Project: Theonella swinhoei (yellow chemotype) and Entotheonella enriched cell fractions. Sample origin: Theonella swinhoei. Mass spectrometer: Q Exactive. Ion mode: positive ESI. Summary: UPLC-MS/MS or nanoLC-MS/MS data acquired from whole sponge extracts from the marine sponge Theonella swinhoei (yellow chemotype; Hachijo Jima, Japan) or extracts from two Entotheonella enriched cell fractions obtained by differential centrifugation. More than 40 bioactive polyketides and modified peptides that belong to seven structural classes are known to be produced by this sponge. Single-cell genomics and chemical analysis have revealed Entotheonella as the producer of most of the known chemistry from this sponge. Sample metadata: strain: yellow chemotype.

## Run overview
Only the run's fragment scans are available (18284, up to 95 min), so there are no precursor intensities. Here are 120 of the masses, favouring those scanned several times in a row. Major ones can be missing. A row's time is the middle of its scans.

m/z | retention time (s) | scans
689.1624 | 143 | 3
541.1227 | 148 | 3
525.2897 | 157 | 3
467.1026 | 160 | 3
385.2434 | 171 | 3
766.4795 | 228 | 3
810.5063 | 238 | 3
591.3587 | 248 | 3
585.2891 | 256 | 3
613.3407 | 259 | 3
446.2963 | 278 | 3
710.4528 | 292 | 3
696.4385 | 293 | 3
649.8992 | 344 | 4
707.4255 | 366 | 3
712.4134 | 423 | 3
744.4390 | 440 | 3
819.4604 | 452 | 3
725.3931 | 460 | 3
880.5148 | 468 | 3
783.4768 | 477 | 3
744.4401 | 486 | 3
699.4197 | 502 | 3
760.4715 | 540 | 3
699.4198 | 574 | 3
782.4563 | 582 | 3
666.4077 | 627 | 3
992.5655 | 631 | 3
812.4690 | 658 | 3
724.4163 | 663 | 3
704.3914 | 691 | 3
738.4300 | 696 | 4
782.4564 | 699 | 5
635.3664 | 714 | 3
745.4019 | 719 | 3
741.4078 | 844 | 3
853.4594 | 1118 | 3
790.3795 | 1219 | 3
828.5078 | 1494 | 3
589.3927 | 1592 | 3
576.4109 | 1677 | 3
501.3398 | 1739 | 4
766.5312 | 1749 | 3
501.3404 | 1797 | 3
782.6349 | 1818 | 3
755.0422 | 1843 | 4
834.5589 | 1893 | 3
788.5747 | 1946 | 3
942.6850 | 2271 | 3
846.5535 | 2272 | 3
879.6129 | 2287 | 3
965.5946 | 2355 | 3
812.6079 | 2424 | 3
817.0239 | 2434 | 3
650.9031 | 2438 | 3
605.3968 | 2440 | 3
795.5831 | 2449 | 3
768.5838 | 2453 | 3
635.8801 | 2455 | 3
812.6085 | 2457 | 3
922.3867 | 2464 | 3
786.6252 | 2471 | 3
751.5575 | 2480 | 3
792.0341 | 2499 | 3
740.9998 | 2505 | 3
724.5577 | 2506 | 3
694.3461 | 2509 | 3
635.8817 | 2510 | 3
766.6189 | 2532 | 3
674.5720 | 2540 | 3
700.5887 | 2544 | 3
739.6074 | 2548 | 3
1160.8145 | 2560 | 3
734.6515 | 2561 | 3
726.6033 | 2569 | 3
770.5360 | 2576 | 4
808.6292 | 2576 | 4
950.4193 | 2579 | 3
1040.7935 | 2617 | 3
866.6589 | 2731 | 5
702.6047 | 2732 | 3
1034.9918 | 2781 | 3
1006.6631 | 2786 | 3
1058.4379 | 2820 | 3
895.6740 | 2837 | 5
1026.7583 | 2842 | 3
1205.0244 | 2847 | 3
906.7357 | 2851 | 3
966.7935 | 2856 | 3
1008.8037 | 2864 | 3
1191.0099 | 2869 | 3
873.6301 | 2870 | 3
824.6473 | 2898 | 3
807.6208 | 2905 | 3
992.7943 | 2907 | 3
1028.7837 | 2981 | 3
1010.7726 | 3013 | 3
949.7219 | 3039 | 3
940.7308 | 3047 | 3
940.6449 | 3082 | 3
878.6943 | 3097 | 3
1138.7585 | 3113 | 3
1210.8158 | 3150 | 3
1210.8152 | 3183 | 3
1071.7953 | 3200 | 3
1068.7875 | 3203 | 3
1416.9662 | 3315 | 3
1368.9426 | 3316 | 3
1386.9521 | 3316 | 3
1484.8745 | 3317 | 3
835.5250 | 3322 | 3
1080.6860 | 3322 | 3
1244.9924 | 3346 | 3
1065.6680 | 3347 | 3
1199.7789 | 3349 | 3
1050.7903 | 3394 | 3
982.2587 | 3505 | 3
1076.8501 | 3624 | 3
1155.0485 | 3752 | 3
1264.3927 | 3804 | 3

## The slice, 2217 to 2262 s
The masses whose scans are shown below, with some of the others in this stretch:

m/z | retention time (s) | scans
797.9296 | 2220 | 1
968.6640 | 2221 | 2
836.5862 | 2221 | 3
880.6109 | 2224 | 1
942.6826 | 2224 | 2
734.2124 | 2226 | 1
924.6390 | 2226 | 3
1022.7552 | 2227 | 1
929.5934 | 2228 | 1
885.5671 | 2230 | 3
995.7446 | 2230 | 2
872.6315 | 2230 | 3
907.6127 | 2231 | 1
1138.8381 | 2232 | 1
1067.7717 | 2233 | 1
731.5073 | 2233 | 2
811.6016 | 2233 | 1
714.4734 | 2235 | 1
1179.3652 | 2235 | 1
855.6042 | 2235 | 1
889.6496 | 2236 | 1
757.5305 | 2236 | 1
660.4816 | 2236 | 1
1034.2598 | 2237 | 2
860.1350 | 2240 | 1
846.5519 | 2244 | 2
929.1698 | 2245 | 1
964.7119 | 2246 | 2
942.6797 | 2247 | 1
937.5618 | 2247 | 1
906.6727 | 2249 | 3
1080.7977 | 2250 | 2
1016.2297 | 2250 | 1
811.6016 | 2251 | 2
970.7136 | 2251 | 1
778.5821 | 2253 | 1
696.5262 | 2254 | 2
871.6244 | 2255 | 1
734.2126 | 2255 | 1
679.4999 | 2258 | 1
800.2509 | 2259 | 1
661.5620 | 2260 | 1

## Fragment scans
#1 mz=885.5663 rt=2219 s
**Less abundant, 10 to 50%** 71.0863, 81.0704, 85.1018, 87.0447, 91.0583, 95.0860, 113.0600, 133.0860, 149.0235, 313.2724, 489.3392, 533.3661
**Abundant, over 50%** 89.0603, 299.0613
Fragments with one fitting formula: 89.0603 C4H9O2+, 87.0447 C4H7O2+, 85.1018 C6H13+, 71.0863 C5H11+. Commonly read as 89.0603 (polyethylene glycol unit), though other structures fit. No confident formula. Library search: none.

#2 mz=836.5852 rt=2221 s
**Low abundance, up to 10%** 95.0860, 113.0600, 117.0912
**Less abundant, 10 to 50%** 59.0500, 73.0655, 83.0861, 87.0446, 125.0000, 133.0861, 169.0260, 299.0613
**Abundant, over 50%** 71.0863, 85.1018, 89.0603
Fragments with one fitting formula: 89.0603 C4H9O2+, 87.0446 C4H7O2+, 85.1018 C6H13+, 83.0861 C6H11+, 71.0863 C5H11+, 59.0500 C3H7O+. Commonly read as 89.0603 (polyethylene glycol unit), though other structures fit. No confident formula. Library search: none.

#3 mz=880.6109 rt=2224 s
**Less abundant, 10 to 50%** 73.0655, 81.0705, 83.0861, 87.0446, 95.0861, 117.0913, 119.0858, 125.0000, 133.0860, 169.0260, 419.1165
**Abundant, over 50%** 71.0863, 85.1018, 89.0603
Tentative composition C49H87NO10P+. This spectrum alone may not be enough to confirm it.
Peaks:
- 169.0260 = C4H10O5P+
- 125.0000 = C2H6O4P+
- 119.0858 = C9H11+
- 117.0913 = C6H13O2+
- 95.0861 = C7H11+
- 87.0446 = C4H7O2+
- 85.1018 = C6H13+
- 83.0861 = C6H11+
- 81.0705 = C6H9+
- 73.0655 = C4H9O+
- 71.0863 = C5H11+

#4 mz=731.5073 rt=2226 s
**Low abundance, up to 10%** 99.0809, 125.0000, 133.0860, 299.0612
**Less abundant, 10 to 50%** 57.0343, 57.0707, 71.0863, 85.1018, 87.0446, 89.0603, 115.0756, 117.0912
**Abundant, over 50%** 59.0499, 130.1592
Fragments with one fitting formula: 130.1592 C8H20N+, 89.0603 C4H9O2+, 87.0446 C4H7O2+, 85.1018 C6H13+, 71.0863 C5H11+, 59.0499 C3H7O+, 57.0707 C4H9+, 57.0343 C3H5O+. Commonly read as 89.0603 (polyethylene glycol unit), though other structures fit. No confident formula. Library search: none.

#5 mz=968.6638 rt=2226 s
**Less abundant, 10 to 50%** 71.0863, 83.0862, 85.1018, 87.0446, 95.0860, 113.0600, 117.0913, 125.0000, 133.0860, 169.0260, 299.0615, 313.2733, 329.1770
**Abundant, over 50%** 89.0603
Fragments with one fitting formula: 89.0603 C4H9O2+, 87.0446 C4H7O2+, 85.1018 C6H13+, 83.0862 C6H11+, 71.0863 C5H11+. Commonly read as 89.0603 (polyethylene glycol unit), though other structures fit. No confident formula. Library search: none.

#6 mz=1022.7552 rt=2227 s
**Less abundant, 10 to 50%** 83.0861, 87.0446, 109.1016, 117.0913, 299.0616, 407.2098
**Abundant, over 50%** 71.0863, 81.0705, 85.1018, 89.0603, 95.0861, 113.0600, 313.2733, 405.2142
Tentative composition C51H108NO18+. This spectrum alone may not be enough to confirm it.
Peaks:
- 407.2098 = C22H31O7+
- 405.2142 = C19H33O9+
- 313.2733 = C19H37O3+
- 117.0913 = C6H13O2+
- 113.0600 = C6H9O2+
- 109.1016 = C8H13+
- 95.0861 = C7H11+
- 89.0603 = C4H9O2+
- 87.0446 = C4H7O2+
- 85.1018 = C6H13+
- 83.0861 = C6H11+
- 81.0705 = C6H9+
- 71.0863 = C5H11+

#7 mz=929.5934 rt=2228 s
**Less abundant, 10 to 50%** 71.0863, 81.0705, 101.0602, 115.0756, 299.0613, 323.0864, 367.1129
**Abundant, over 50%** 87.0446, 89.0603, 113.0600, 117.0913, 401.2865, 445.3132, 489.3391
Likely formula C44H91O16P ([M+Na]+, ion C44H91NaO16P+). Another ion of the same compound would help confirm this.
Peaks:
- 117.0913 = C6H13O2+
- 115.0756 = C6H11O2+
- 113.0600 = C6H9O2+
- 101.0602 = C5H9O2+
- 89.0603 = C4H9O2+
- 87.0446 = C4H7O2+
- 81.0705 = C6H9+
- 71.0863 = C5H11+

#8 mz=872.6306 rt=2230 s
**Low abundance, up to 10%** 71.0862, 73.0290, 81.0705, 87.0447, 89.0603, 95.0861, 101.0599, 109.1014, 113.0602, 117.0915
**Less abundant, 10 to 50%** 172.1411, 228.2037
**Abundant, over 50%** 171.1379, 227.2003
Likely CCCCCCCCCCCC(=O)OCCOCCOCCOCCOCCOCCOCCOCCOCCOCCOCCOCCOC(=O)CCCCCCC or a close isomer (C44H86O15, [M+NH4]+).
Peaks:
- 227.2003 = C14H27O2+
- 171.1379 = C10H19O2+
- 89.0603 = C4H9O2+

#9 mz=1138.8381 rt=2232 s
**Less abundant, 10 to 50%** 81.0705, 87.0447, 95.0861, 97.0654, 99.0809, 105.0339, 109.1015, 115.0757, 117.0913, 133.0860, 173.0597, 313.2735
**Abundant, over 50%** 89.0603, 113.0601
Fragments with one fitting formula: 89.0603 C4H9O2+, 87.0447 C4H7O2+, 81.0705 C6H9+. Commonly read as 89.0603 (polyethylene glycol unit), though other structures fit. No confident formula. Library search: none.

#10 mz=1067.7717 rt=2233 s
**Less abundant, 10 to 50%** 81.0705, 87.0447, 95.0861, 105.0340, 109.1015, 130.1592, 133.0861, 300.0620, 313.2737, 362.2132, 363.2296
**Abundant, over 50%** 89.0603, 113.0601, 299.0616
Fragments with one fitting formula: 130.1592 C8H20N+, 89.0603 C4H9O2+, 87.0447 C4H7O2+, 81.0705 C6H9+. Commonly read as 89.0603 (polyethylene glycol unit), though other structures fit. No confident formula. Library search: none.

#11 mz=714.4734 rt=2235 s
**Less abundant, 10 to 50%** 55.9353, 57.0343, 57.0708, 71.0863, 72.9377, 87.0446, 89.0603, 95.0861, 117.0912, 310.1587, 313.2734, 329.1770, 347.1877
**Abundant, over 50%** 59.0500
Fragments with one fitting formula: 89.0603 C4H9O2+, 87.0446 C4H7O2+, 71.0863 C5H11+, 59.0500 C3H7O+, 57.0708 C4H9+, 57.0343 C3H5O+. No confident formula. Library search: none.

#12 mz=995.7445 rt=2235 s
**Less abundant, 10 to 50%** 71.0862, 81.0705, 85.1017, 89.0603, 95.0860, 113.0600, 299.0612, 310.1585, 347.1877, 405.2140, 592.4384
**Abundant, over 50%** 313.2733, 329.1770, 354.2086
Fragments with one fitting formula: 89.0603 C4H9O2+, 85.1017 C6H13+, 81.0705 C6H9+, 71.0862 C5H11+. Commonly read as 89.0603 (polyethylene glycol unit), though other structures fit. No confident formula. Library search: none.

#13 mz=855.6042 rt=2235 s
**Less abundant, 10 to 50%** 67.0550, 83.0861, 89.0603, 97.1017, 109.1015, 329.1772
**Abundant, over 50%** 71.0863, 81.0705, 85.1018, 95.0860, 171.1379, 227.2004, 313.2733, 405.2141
Fragments with one fitting formula: 97.1017 C7H13+, 89.0603 C4H9O2+, 85.1018 C6H13+, 83.0861 C6H11+, 81.0705 C6H9+, 71.0863 C5H11+, 67.0550 C5H7+. Commonly read as 89.0603 (polyethylene glycol unit), though other structures fit. No confident formula. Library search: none.

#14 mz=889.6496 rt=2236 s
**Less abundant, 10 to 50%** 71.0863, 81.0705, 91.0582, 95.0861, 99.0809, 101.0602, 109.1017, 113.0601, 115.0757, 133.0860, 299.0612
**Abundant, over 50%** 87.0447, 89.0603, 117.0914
Fragments with one fitting formula: 89.0603 C4H9O2+, 87.0447 C4H7O2+, 81.0705 C6H9+, 71.0863 C5H11+. Commonly read as 89.0603 (polyethylene glycol unit), though other structures fit. No confident formula. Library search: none.

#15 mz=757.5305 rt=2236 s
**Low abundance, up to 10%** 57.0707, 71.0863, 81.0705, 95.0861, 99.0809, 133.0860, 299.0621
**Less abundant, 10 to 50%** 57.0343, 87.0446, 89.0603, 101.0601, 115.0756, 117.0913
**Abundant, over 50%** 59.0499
Fragments with one fitting formula: 89.0603 C4H9O2+, 87.0446 C4H7O2+, 81.0705 C6H9+, 71.0863 C5H11+, 59.0499 C3H7O+, 57.0707 C4H9+, 57.0343 C3H5O+. Commonly read as 89.0603 (polyethylene glycol unit), though other structures fit. Candidate ion formulas, none certain: C38H77O14+, score 0.21. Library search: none.

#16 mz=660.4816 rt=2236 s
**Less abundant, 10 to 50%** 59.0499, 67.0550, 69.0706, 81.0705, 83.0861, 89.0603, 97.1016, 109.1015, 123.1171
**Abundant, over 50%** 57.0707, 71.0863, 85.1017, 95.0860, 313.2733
Fragments with one fitting formula: 97.1016 C7H13+, 89.0603 C4H9O2+, 85.1017 C6H13+, 83.0861 C6H11+, 81.0705 C6H9+, 71.0863 C5H11+, 69.0706 C5H9+, 67.0550 C5H7+, 59.0499 C3H7O+, 57.0707 C4H9+. Commonly read as 89.0603 (polyethylene glycol unit), though other structures fit. Candidate ion formulas, none certain: C39H66NO7+, score 0.24. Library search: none.

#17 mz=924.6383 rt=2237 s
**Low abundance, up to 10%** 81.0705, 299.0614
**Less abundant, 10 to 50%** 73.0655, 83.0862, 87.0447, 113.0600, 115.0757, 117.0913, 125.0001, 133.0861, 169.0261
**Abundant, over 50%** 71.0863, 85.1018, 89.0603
Tentatively CCCCCCCCCCOCCOCCOCCOCCOCCOCCOP(=O)(O)OCCOCCOCCOCCOCCOCCOCCCCCCCCCC or a related isomer (C44H91O16P, [M+NH4]+).
Peaks:
- 169.0261 = C4H10O5P+
- 125.0001 = C2H6O4P+
- 117.0913 = C6H13O2+
- 115.0757 = C6H11O2+
- 113.0600 = C6H9O2+
- 89.0603 = C4H9O2+
- 87.0447 = C4H7O2+
- 85.1018 = C6H13+
- 83.0862 = C6H11+
- 81.0705 = C6H9+
- 73.0655 = C4H9O+
- 71.0863 = C5H11+
Structure candidates for C44H91O16P [M+NH4]+, most likely first:
- CCCCCCCCCCOCCOCCOCCOCCOCCOCCOP(=O)(O)OCCOCCOCCOCCOCCOCCOCCCCCCCCCC 37%
- none of these 63%

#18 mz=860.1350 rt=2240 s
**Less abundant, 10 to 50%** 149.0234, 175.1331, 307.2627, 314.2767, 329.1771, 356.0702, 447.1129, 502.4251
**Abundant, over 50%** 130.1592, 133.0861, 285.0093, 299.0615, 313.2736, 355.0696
Fragments with one fitting formula: 130.1592 C8H20N+. No confident formula. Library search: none.

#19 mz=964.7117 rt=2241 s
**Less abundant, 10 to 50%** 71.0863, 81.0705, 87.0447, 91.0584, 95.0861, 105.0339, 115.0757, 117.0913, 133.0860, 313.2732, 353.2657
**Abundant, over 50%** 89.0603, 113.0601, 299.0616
Tentative composition C48H102NO17+. This spectrum alone may not be enough to confirm it.
Peaks:
- 313.2732 = C19H37O3+
- 117.0913 = C6H13O2+
- 115.0757 = C6H11O2+
- 113.0601 = C6H9O2+
- 105.0339 = C7H5O+
- 95.0861 = C7H11+
- 89.0603 = C4H9O2+
- 87.0447 = C4H7O2+
- 81.0705 = C6H9+
- 71.0863 = C5H11+
Structure candidates for C48H98O17 [M+NH4]+, most likely first:
- CCCCCCCCCCOCC(C)OCC(C)OCC(C)OCC(C)OCC(C)OCC(C)OCCOCCOCCOCCOCCOCCOCCOCCOCCOCCO (in silico) 10%
- none of these 90%

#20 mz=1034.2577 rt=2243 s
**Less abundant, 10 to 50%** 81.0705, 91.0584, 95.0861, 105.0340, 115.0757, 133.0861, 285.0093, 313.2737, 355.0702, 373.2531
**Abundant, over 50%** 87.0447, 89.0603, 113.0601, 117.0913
Fragments with one fitting formula: 89.0603 C4H9O2+, 87.0447 C4H7O2+, 81.0705 C6H9+. Commonly read as 89.0603 (polyethylene glycol unit), though other structures fit. No confident formula. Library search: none.

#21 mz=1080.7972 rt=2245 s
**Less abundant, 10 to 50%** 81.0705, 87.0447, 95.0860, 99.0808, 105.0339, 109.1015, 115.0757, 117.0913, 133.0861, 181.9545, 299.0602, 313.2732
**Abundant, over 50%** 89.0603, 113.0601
Fragments with one fitting formula: 89.0603 C4H9O2+, 87.0447 C4H7O2+, 81.0705 C6H9+. Commonly read as 89.0603 (polyethylene glycol unit), though other structures fit. No confident formula. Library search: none.

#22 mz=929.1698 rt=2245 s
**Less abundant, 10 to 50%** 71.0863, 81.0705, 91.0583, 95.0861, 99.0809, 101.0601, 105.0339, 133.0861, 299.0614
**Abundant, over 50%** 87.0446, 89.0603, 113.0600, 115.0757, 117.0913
Fragments with one fitting formula: 89.0603 C4H9O2+, 87.0446 C4H7O2+, 81.0705 C6H9+, 71.0863 C5H11+. Commonly read as 89.0603 (polyethylene glycol unit), though other structures fit. No confident formula. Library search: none.

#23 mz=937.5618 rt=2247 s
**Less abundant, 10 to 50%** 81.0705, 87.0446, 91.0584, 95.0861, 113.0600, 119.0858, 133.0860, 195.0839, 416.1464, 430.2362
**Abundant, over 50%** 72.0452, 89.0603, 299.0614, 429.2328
Fragments with one fitting formula: 89.0603 C4H9O2+, 87.0446 C4H7O2+, 81.0705 C6H9+, 72.0452 C3H6NO+. Commonly read as 89.0603 (polyethylene glycol unit), though other structures fit. No confident formula. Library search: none.

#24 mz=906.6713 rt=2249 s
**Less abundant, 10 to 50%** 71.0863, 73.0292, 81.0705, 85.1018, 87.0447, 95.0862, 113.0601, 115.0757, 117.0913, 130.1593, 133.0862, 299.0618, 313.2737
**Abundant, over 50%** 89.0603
Fragments with one fitting formula: 130.1593 C8H20N+, 89.0603 C4H9O2+, 87.0447 C4H7O2+, 85.1018 C6H13+, 81.0705 C6H9+, 73.0292 C3H5O2+, 71.0863 C5H11+. Commonly read as 89.0603 (polyethylene glycol unit), though other structures fit. No confident formula. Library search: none.

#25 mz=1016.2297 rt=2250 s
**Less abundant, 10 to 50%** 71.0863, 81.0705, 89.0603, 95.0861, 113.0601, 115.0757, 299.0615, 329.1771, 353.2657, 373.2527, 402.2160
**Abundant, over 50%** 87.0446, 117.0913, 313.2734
Fragments with one fitting formula: 89.0603 C4H9O2+, 87.0446 C4H7O2+, 81.0705 C6H9+, 71.0863 C5H11+. Commonly read as 89.0603 (polyethylene glycol unit), though other structures fit. No confident formula. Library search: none.

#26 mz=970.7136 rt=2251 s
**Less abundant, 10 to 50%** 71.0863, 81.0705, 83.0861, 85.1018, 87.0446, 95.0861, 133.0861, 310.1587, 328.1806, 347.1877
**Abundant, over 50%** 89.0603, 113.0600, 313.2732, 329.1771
Fragments with one fitting formula: 89.0603 C4H9O2+, 87.0446 C4H7O2+, 85.1018 C6H13+, 83.0861 C6H11+, 81.0705 C6H9+, 71.0863 C5H11+. Commonly read as 89.0603 (polyethylene glycol unit), though other structures fit. No confident formula. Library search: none.

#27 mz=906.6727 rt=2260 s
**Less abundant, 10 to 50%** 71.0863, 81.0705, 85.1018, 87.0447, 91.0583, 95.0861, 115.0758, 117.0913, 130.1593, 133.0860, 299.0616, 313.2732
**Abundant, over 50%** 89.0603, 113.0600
Fragments with one fitting formula: 130.1593 C8H20N+, 89.0603 C4H9O2+, 87.0447 C4H7O2+, 85.1018 C6H13+, 81.0705 C6H9+, 71.0863 C5H11+. Commonly read as 89.0603 (polyethylene glycol unit), though other structures fit. No confident formula. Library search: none.

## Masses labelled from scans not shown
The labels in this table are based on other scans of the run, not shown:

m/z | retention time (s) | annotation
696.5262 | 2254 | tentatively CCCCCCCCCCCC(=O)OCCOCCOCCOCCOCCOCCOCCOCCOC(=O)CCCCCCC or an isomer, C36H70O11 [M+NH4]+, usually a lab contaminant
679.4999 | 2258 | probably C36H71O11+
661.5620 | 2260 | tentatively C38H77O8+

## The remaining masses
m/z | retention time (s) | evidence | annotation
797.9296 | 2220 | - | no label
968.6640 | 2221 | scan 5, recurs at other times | no label (perhaps background, or a peak's tail)
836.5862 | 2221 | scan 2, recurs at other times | no label (perhaps background, or a peak's tail)
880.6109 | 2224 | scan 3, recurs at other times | tentatively C49H87NO10P+ (perhaps background, or a peak's tail)
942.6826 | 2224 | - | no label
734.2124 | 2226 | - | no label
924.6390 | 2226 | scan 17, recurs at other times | tentatively CCCCCCCCCCOCCOCCOCCOCCOCCOCCOP(=O)(O)OCCOCCOCCOCCOCCOCCOCCCCCCCCCC or an isomer, C44H91O16P [M+NH4]+, usually a lab contaminant (perhaps background, or a peak's tail)
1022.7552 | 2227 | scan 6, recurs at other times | tentatively C51H108NO18+ (perhaps background, or a peak's tail)
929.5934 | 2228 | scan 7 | probably C44H91O16P [M+Na]+
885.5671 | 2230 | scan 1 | no label
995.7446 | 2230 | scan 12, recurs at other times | no label (perhaps background, or a peak's tail)
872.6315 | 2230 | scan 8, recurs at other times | likely CCCCCCCCCCCC(=O)OCCOCCOCCOCCOCCOCCOCCOCCOCCOCCOCCOCCOC(=O)CCCCCCC or an isomer, C44H86O15 [M+NH4]+, usually a lab contaminant (perhaps background, or a peak's tail)
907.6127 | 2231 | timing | probably [M+H]+ of the molecule that gives 929.5934 (C44H91O16P)
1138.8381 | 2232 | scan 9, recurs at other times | no label (perhaps background, or a peak's tail)
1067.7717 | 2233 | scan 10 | no label
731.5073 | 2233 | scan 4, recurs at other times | no label (perhaps background, or a peak's tail)
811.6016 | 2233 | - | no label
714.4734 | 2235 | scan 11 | no label
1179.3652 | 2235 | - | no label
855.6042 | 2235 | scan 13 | no label
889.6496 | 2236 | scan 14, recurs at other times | no label (perhaps background, or a peak's tail)
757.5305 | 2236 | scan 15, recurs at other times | no label (perhaps background, or a peak's tail)
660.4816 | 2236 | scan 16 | no label
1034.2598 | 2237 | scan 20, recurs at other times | no label (perhaps background, or a peak's tail)
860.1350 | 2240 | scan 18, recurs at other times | no label (perhaps background, or a peak's tail)
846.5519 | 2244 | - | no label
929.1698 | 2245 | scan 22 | no label
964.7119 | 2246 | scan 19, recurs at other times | tentatively C48H102NO17+ (perhaps background, or a peak's tail)
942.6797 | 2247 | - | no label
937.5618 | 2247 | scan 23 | no label
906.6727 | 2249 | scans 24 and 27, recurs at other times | no label (perhaps background, or a peak's tail)
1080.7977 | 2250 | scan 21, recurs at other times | no label (perhaps background, or a peak's tail)
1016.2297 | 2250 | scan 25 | no label
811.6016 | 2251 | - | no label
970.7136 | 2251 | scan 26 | no label
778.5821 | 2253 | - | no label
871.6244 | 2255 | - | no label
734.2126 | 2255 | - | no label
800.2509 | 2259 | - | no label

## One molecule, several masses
- At 2228 s, 2 masses probably come from one molecule, C44H91O16P: 929.5934 [M+Na]+ and 907.6127 [M+H]+.